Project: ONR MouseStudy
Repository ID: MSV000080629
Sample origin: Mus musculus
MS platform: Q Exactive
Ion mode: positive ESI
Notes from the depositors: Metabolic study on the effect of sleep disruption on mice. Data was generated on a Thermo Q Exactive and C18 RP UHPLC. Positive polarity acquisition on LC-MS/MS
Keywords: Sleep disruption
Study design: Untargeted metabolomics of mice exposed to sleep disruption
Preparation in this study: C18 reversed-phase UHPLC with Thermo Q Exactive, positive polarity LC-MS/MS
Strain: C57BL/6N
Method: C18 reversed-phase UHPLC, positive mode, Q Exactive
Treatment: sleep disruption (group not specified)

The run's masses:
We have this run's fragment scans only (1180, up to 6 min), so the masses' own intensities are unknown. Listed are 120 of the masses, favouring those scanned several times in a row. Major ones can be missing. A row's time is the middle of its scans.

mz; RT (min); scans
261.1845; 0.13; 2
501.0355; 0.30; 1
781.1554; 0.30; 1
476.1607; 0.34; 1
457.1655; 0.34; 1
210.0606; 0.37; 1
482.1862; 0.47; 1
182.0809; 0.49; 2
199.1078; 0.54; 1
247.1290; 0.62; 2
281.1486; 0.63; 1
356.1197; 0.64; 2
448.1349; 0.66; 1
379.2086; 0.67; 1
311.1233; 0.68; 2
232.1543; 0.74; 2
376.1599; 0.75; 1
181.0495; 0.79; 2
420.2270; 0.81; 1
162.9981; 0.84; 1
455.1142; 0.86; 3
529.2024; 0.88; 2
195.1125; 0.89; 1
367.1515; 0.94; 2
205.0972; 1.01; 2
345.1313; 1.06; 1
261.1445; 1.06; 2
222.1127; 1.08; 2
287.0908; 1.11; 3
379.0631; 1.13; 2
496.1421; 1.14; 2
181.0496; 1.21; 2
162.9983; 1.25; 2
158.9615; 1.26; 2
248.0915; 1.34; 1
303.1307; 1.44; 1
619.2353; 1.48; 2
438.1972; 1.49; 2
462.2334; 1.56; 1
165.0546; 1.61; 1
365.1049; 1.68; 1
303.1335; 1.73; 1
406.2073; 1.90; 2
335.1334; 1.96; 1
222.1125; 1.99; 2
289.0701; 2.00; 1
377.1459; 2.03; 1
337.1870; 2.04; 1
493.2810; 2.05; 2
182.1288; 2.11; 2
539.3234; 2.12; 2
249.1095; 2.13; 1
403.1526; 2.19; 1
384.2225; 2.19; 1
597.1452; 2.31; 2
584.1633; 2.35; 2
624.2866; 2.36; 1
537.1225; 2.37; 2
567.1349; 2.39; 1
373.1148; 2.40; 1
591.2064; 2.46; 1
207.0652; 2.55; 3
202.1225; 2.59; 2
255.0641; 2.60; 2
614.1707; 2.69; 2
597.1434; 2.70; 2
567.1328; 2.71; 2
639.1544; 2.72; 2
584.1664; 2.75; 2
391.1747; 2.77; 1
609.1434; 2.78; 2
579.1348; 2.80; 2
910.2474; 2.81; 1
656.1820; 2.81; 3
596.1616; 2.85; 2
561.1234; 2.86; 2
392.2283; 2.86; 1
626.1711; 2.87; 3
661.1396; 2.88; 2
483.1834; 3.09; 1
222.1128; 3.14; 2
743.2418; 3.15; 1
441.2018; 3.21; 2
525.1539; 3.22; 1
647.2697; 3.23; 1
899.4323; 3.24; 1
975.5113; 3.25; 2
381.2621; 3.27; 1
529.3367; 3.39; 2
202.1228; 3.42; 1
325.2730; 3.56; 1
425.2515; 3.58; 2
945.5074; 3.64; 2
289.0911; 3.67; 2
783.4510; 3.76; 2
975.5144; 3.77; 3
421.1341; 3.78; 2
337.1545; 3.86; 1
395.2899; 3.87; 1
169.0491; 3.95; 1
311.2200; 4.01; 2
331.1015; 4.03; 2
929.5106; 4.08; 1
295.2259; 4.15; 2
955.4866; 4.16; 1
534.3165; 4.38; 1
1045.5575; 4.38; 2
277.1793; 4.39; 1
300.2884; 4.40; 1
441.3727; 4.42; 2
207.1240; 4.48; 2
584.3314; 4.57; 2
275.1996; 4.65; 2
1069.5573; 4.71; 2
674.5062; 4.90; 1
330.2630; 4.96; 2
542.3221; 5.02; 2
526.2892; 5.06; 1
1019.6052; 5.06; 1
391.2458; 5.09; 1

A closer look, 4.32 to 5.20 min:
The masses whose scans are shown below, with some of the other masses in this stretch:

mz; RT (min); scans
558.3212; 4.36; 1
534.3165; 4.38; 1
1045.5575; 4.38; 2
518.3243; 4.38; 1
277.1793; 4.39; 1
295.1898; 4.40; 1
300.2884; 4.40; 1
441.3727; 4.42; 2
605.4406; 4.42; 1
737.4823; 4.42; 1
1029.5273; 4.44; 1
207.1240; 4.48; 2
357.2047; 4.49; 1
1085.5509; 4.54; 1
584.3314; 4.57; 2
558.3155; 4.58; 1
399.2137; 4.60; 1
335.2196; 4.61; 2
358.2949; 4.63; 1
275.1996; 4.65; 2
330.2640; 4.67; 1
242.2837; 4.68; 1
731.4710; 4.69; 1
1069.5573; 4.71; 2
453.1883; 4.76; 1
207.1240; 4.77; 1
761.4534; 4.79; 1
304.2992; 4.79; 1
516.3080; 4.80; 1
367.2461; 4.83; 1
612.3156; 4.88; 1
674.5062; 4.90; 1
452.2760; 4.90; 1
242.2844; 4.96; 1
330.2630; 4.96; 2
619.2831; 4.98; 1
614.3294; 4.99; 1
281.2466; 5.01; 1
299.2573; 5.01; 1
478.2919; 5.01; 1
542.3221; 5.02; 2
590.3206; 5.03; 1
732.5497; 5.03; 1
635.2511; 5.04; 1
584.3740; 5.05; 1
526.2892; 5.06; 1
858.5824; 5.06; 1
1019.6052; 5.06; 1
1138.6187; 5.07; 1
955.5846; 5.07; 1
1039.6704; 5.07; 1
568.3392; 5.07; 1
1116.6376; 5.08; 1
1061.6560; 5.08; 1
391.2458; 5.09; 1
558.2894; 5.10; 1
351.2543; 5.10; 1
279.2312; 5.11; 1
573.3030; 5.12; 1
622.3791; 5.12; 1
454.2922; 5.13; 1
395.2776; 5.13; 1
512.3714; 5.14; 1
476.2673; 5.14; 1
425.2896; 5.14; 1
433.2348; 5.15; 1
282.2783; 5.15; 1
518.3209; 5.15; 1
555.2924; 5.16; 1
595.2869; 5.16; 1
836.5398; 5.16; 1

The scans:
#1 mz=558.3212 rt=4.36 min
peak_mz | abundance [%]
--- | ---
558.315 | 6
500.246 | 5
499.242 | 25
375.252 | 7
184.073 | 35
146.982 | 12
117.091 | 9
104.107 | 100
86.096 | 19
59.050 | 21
Formula candidates: C35H44NO5+, score 0.63. Assuming C35H44NO5+: fragment formulas: 375.252 C23H35O4+, 117.091 C6H13O2+, 104.107 C5H14NO+, 86.096 C5H12N+, 59.050 C3H7O+.

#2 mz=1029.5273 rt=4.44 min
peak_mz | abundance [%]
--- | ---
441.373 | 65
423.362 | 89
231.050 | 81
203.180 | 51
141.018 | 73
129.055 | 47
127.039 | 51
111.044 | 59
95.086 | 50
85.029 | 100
[M+H]+ of C51H80O21; a weak lead is Pisumsaponin I, CC1OC(OC2C(OC3C(OC4CCC5(C)C(CCC6(C)C5CC=C5C7CC(C)(C)CC(OC(=O)CC(=O)O)C7(C)CCC56C)C4(C)CO)OC(C(=O)O)C(O)C3O)OC(CO)C(O)C2O)C(O)C(O)C1O or something close to it.
Fragment ions: m/z 441.373 C30H49O2+ | m/z 423.362 C30H47O+ | m/z 231.050 C9H11O7+ | m/z 203.180 C15H23+ | m/z 141.018 C6H5O4+ | m/z 129.055 C6H9O3+ | m/z 127.039 C6H7O3+ | m/z 111.044 C6H7O2+ | m/z 95.086 C7H11+ | m/z 85.029 C4H5O2+

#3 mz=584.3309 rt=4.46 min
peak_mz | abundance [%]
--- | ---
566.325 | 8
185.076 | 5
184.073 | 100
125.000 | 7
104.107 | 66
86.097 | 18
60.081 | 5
A weak lead: LPC 22:6;O, C30H50NO8P, [M+H]+.
Fragment ions: m/z 566.325 C30H49NO7P+ | m/z 184.073 C5H15NO4P+ | m/z 125.000 C2H6O4P+ | m/z 104.107 C5H14NO+ | m/z 86.097 C5H12N+ | m/z 60.081 C3H10N+

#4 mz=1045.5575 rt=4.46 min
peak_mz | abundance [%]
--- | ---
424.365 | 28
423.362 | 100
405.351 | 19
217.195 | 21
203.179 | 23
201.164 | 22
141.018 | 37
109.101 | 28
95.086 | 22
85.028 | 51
Ion C52H85O21+, likely [M+H]+ of C52H84O21; structure open.
Fragment ions: m/z 423.362 C30H47O+ | m/z 405.351 C30H45+ | m/z 217.195 C16H25+ | m/z 203.179 C15H23+ | m/z 201.164 C15H21+ | m/z 141.018 C6H5O4+ | m/z 109.101 C8H13+ | m/z 95.086 C7H11+ | m/z 85.028 C4H5O2+

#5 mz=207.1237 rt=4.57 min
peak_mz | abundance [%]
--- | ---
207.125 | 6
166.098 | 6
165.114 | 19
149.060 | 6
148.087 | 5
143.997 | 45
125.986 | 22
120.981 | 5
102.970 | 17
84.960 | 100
Tentative composition C10H15N4O+. This spectrum alone may not be enough to confirm it. Some main peaks are unassigned, so the spectrum may be mixed.

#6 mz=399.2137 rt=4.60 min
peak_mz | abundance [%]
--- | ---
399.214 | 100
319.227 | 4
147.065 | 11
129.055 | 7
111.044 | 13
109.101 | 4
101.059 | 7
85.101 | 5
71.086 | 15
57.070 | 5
Tentative composition C22H32NaO5+.
Fragment ions: m/z 399.214 C22H32NaO5+ (precursor) | m/z 319.227 C20H31O3+ | m/z 147.065 C6H11O4+ | m/z 129.055 C6H9O3+ | m/z 111.044 C6H7O2+ | m/z 109.101 C8H13+ | m/z 101.059 C5H9O2+ | m/z 85.101 C6H13+ | m/z 71.086 C5H11+ | m/z 57.070 C4H9+

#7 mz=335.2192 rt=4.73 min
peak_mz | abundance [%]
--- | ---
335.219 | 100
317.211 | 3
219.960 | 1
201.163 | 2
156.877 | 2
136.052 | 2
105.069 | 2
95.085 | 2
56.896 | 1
Tentative composition C18H32NaO4+.

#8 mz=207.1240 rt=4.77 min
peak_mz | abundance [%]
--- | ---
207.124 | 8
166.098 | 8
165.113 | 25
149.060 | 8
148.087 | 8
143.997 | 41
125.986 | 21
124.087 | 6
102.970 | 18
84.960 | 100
The ion is C10H15N4O+. This ion alone may not settle the call. Some main peaks are unassigned, so the spectrum may be mixed.

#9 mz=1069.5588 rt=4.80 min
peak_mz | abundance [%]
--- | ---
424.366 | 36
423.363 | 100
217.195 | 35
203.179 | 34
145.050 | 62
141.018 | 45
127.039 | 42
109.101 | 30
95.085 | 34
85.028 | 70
Likely Soyasaponin bg, CC1=C(O)C(=O)CC(OC2CC(C)(C)CC3C4=CCC5C6(C)CCC(OC7OC(C(=O)O)C(O)C(O)C7OC7OC(CO)C(O)C(O)C7OC7OC(C)C(O)C(O)C7O)C(C)(CO)C6CCC5(C)C4(C)CCC23C)O1 or a close isomer (C54H84O21, [M+H]+).
Candidates, with the chance of each: Soyasaponin bg, CC1=C(O)C(=O)CC(OC2CC(C)(C)CC3C4=CCC5C6(C)CCC(OC7OC(C(=O)O)C(O)C(O)C7OC7OC(CO)C(O)C(O)C7OC7OC(C)C(O)C(O)C7O)C(C)(CO)C6CCC5(C)C4(C)CCC23C)O1 as [M+H]+: 0.21 | Primulic acid, CC1OC(OC2C(OC3CCC4(C)C(CCC5(C)C4CC=C4C6CC(C)(C)CCC6(CO)C(O)CC45C)C3(C)C)OC(C(=O)O)C(OC3OC(COC4OC(CO)C(O)C(O)C4O)C(O)C(O)C3O)C2O)C(O)C(O)C1O as [M+H-2H2O]+: 0.03 | other: 0.76
Fragment ions: m/z 423.363 C30H47O+ | m/z 217.195 C16H25+ | m/z 203.179 C15H23+ | m/z 145.050 C6H9O4+ | m/z 141.018 C6H5O4+ | m/z 127.039 C6H7O3+ | m/z 109.101 C8H13+ | m/z 95.085 C7H11+ | m/z 85.028 C4H5O2+

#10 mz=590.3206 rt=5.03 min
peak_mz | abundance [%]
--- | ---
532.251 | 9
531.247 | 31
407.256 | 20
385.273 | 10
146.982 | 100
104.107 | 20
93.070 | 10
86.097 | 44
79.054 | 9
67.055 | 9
A weak lead: LPC 22:6, C30H50NO7P, [M+Na]+.
Fragment ions: m/z 531.247 C27H41NaO7P+ | m/z 385.273 C25H37O3+ | m/z 146.982 C2H5NaO4P+ | m/z 104.107 C5H14NO+ | m/z 93.070 C7H9+ | m/z 86.097 C5H12N+ | m/z 79.054 C6H7+ | m/z 67.055 C5H7+

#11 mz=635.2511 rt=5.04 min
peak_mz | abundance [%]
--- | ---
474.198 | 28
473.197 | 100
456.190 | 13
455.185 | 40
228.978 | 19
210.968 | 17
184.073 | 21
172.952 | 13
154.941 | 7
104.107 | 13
Losses from the precursor: C6H10O5 to 473.197. Low-mass fragments fit 104.107 C5H14NO+.

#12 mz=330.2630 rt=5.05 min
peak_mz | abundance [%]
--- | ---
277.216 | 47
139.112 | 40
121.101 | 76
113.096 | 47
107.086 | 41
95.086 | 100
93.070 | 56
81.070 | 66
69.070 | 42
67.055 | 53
[M+NH4]+ of C18H32O4; a weak lead is CCCCCC1OC1CC1OC1CCCCCCCC(=O)O or something close to it.
Candidates for C18H32O4 [M+NH4]+, with the chance of each: CCCCCC1OC1CC1OC1CCCCCCCC(=O)O: 0.41 | other: 0.59
Fragment ions: m/z 277.216 C18H29O2+ | m/z 139.112 C9H15O+ | m/z 121.101 C9H13+ | m/z 113.096 C7H13O+ | m/z 107.086 C8H11+ | m/z 95.086 C7H11+ | m/z 93.070 C7H9+ | m/z 81.070 C6H9+ | m/z 69.070 C5H9+ | m/z 67.055 C5H7+

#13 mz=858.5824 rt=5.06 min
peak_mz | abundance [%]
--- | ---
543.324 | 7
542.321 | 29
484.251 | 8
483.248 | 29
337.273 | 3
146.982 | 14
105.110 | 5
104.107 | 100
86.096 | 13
Low-mass fragments fit 104.107 C5H14NO+, 86.096 C5H12N+.

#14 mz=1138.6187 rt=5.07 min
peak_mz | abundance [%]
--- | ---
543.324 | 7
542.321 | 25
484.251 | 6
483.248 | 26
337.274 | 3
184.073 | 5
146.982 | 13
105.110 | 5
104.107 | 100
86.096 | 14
Low-mass fragments fit 104.107 C5H14NO+, 86.096 C5H12N+.

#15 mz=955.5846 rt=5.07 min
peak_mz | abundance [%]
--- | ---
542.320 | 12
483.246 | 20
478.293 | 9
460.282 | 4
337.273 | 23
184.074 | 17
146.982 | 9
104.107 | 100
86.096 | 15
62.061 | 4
Low-mass fragments fit 104.107 C5H14NO+, 86.096 C5H12N+.

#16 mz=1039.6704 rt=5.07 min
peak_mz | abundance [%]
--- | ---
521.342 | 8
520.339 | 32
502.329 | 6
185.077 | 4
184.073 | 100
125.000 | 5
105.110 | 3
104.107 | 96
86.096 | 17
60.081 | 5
Tentative composition C52H101N2O14P2+. Likely class: Glycerophospholipids.
Fragment ions: m/z 502.329 C26H49NO6P+ | m/z 184.073 C5H15NO4P+ | m/z 125.000 C2H6O4P+ | m/z 104.107 C5H14NO+ | m/z 86.096 C5H12N+ | m/z 60.081 C3H10N+

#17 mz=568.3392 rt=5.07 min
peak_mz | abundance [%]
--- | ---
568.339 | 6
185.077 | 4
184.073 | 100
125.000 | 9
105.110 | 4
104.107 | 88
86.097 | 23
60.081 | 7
Elutes with scan 10, and the two masses fit one molecule, C30H50NO7P, as [M+Na]+ there and [M+H]+ here. Level 3: LPC 22:6 | C30H50NO7P | [M+H]+. Double-bond position and branching are not determined.
Fragment ions: m/z 568.339 C30H51NO7P+ (precursor) | m/z 184.073 C5H15NO4P+ | m/z 125.000 C2H6O4P+ | m/z 104.107 C5H14NO+ | m/z 86.097 C5H12N+ | m/z 60.081 C3H10N+

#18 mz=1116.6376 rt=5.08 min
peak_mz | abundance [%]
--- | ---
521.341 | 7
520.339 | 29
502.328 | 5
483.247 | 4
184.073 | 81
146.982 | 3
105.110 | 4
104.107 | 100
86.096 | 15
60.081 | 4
Low-mass fragments fit 104.107 C5H14NO+, 86.096 C5H12N+.

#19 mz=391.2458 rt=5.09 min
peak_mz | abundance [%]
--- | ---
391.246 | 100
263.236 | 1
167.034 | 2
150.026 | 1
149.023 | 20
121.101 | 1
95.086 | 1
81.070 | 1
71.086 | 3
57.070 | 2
Ion C21H36NaO5+, likely [M+Na]+ of C21H36O5; structure open. A better scan would help confirm this.
Fragment ions: m/z 391.246 C21H36NaO5+ (precursor) | m/z 263.236 C18H31O+ | m/z 167.034 C8H7O4+ | m/z 149.023 C8H5O3+ | m/z 121.101 C9H13+ | m/z 95.086 C7H11+ | m/z 81.070 C6H9+ | m/z 71.086 C5H11+ | m/z 57.070 C4H9+

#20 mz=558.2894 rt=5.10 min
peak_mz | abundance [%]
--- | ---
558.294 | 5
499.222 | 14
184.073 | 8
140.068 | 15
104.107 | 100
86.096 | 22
Low-mass fragments fit 104.107 C5H14NO+, 86.096 C5H12N+.

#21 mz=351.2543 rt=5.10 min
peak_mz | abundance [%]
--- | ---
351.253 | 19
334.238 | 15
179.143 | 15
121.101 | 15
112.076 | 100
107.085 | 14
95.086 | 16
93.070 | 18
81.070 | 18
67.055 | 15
The ion is C21H35O4+.
Fragment ions: m/z 351.253 C21H35O4+ (precursor) | m/z 179.143 C12H19O+ | m/z 121.101 C9H13+ | m/z 107.085 C8H11+ | m/z 95.086 C7H11+ | m/z 93.070 C7H9+ | m/z 81.070 C6H9+ | m/z 67.055 C5H7+

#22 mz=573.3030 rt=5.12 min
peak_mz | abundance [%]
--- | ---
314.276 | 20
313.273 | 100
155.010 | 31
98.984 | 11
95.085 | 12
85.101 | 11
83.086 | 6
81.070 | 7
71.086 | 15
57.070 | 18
Probably LPI 16:0, C25H49O12P, as [M+H]+.
Fragment ions: m/z 313.273 C19H37O3+ | m/z 155.010 C3H8O5P+ | m/z 98.984 H4O4P+ | m/z 95.085 C7H11+ | m/z 85.101 C6H13+ | m/z 83.086 C6H11+ | m/z 81.070 C6H9+ | m/z 71.086 C5H11+ | m/z 57.070 C4H9+

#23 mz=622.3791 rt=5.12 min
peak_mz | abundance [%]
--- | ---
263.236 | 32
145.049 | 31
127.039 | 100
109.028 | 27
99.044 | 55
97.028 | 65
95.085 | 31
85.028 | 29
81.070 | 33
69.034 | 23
Ion C30H56NO12+, likely [M+NH4]+ of C30H52O12; structure open.
Candidates for C30H52O12 [M+NH4]+, with the chance of each: CCCCCC=CCC=CCCCCCCCC(=O)OCC1(OC2OC(CO)C(O)C(O)C2O)OC(CO)C(O)C1O: 0.06 | CCCCCC=CCC=CCCCCCCCC(=O)OCC1OC(OC2(CO)OC(CO)C(O)C2O)C(O)C(O)C1O: 0.06 | CCCCCC=CCC=CCCCCCCCC(=O)OCC1OC(CO)(OC2OC(CO)C(O)C(O)C2O)C(O)C1O: 0.03 | CCCCCC=CCC=CCCCCCCCC(=O)OCC1OC(OC2OC(CO)C(O)C(O)C2O)C(O)C(O)C1O: 0.03 | other: 0.82
Fragment ions: m/z 263.236 C18H31O+ | m/z 145.049 C6H9O4+ | m/z 127.039 C6H7O3+ | m/z 109.028 C6H5O2+ | m/z 99.044 C5H7O2+ | m/z 97.028 C5H5O2+ | m/z 95.085 C7H11+ | m/z 85.028 C4H5O2+ | m/z 81.070 C6H9+ | m/z 69.034 C4H5O+

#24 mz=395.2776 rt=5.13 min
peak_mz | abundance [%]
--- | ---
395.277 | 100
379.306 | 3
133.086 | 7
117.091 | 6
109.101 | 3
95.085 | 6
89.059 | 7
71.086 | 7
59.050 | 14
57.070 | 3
Ion C21H40NaO5+, likely [M+Na]+ of C21H40O5; structure open. A better scan would help confirm this.
Fragment ions: m/z 395.277 C21H40NaO5+ (precursor) | m/z 117.091 C6H13O2+ | m/z 109.101 C8H13+ | m/z 95.085 C7H11+ | m/z 71.086 C5H11+ | m/z 59.050 C3H7O+ | m/z 57.070 C4H9+

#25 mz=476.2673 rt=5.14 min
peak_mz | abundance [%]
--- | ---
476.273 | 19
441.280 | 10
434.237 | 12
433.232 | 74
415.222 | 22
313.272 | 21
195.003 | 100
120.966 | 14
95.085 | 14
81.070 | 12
Low-mass fragments fit 95.085 C7H11+, 81.070 C6H9+.

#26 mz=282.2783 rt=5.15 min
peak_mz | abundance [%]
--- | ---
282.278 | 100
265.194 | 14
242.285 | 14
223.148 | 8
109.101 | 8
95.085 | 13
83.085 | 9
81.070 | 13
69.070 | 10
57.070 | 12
Tentative composition C18H36NO+. May be an in-source fragment.
Fragment ions: m/z 282.278 C18H36NO+ (precursor) | m/z 109.101 C8H13+ | m/z 95.085 C7H11+ | m/z 83.085 C6H11+ | m/z 81.070 C6H9+ | m/z 69.070 C5H9+ | m/z 57.070 C4H9+

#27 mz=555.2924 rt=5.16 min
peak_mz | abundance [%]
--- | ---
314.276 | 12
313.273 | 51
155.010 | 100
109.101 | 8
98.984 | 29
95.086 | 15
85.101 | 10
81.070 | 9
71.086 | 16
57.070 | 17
Elutes with scan 22, and the two masses fit one molecule, C25H49O12P, as [M+H]+ there and [M+H-H2O]+ here. Probably LPI 16:0, C25H49O12P, as [M+H-H2O]+.
Fragment ions: m/z 313.273 C19H37O3+ | m/z 155.010 C3H8O5P+ | m/z 109.101 C8H13+ | m/z 98.984 H4O4P+ | m/z 95.086 C7H11+ | m/z 85.101 C6H13+ | m/z 81.070 C6H9+ | m/z 71.086 C5H11+ | m/z 57.070 C4H9+

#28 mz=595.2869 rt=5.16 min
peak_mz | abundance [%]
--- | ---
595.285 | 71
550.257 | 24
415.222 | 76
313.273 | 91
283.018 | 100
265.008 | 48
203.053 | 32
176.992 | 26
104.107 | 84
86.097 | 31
Comes out with scan 22, and together they fit one molecule, C25H49O12P, as [M+H]+ there and [M+Na]+ here. From this scan alone: Low-mass fragments fit 104.107 C5H14NO+, 86.097 C5H12N+.

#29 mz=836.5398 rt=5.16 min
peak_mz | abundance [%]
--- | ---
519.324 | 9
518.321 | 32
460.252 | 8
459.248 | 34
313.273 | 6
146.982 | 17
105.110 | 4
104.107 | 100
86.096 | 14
Low-mass fragments fit 104.107 C5H14NO+, 86.096 C5H12N+.

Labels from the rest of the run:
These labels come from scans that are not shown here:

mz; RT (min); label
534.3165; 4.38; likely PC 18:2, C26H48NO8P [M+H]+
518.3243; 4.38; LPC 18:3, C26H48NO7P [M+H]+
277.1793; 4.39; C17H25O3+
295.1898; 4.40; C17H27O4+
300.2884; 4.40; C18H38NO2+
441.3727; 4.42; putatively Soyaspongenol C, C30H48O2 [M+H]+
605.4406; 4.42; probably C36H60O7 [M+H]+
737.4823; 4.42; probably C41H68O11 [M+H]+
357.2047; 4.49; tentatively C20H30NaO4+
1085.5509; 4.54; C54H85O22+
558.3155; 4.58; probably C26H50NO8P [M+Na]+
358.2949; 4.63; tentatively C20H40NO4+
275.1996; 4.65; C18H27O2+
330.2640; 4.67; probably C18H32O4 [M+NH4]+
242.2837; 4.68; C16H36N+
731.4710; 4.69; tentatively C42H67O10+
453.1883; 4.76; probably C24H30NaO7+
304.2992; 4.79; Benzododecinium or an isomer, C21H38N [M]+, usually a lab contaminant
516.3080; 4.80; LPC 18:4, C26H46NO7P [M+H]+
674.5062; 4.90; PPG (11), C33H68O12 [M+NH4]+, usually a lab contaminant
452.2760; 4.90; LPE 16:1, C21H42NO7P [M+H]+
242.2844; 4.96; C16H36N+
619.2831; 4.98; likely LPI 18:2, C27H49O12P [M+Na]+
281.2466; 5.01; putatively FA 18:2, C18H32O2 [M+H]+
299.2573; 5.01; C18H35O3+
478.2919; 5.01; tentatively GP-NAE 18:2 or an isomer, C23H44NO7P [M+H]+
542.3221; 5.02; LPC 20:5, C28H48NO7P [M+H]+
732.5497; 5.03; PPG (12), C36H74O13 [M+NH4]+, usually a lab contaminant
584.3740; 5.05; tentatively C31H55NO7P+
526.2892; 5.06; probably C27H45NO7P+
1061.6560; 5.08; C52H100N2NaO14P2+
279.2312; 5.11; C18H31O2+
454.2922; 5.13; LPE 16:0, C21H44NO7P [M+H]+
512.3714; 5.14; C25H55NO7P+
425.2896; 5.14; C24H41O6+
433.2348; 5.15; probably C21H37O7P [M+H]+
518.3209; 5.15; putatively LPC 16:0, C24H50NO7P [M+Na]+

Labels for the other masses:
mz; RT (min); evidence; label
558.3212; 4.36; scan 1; unknown
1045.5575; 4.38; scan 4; probably C52H84O21 [M+H]+
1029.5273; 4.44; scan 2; tentatively Pisumsaponin I or an isomer, C51H80O21 [M+H]+
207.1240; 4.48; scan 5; tentatively C10H15N4O+ (the spectrum may be mixed)
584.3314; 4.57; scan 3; tentatively LPC 22:6;O, C30H50NO8P [M+H]+
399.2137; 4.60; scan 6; tentatively C22H32NaO5+
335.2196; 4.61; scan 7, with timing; probably [M+Na]+ of the molecule that gives 330.2640 (C18H32O4)
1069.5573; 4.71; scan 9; likely Soyasaponin bg or an isomer, C54H84O21 [M+H]+
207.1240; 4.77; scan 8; probably C10H15N4O+ (the spectrum may be mixed)
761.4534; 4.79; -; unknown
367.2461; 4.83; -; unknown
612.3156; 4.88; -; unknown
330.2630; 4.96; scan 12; tentatively CCCCCC1OC1CC1OC1CCCCCCCC(=O)O or an isomer, C18H32O4 [M+NH4]+
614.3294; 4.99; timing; probably [M+NH4]+ of the molecule that gives 619.2831 (likely LPI 18:2)
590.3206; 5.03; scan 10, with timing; probably [M+Na]+ of the molecule that gives 568.3392 (LPC 22:6)
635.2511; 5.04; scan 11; unknown
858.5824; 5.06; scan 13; unknown
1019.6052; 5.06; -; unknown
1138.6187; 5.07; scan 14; unknown
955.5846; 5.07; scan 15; unknown
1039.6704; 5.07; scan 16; tentatively C52H101N2O14P2+
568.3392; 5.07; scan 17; LPC 22:6, C30H50NO7P [M+H]+
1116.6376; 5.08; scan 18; unknown
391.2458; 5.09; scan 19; probably C21H36O5 [M+Na]+
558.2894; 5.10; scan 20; unknown
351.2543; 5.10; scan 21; C21H35O4+
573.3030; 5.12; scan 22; likely LPI 16:0, C25H49O12P [M+H]+
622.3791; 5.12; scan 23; probably C30H52O12 [M+NH4]+
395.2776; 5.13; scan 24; probably C21H40O5 [M+Na]+
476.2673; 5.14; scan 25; unknown
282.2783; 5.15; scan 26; tentatively C18H36NO+
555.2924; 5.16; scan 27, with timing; probably [M+H-H2O]+ of the molecule that gives 573.3030 (likely LPI 16:0)
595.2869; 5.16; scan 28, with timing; probably [M+Na]+ of the molecule that gives 573.3030 (likely LPI 16:0)
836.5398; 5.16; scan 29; unknown

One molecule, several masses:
- At 4.67 min, 2 masses probably come from one molecule, C18H32O4: 330.2640 [M+NH4]+ and 335.2196 [M+Na]+.
- At 4.98 min, 2 masses probably come from one molecule, likely LPI 18:2 (C27H49O12P): 619.2831 [M+Na]+ and 614.3294 [M+NH4]+.
- At 5.07 min, 2 masses probably come from one molecule, LPC 22:6 (C30H50NO7P): 568.3392 [M+H]+ and 590.3206 [M+Na]+.
- At 5.12 min, 3 masses probably come from one molecule, likely LPI 16:0 (C25H49O12P): 573.3030 [M+H]+, 595.2869 [M+Na]+ and 555.2924 [M+H-H2O]+.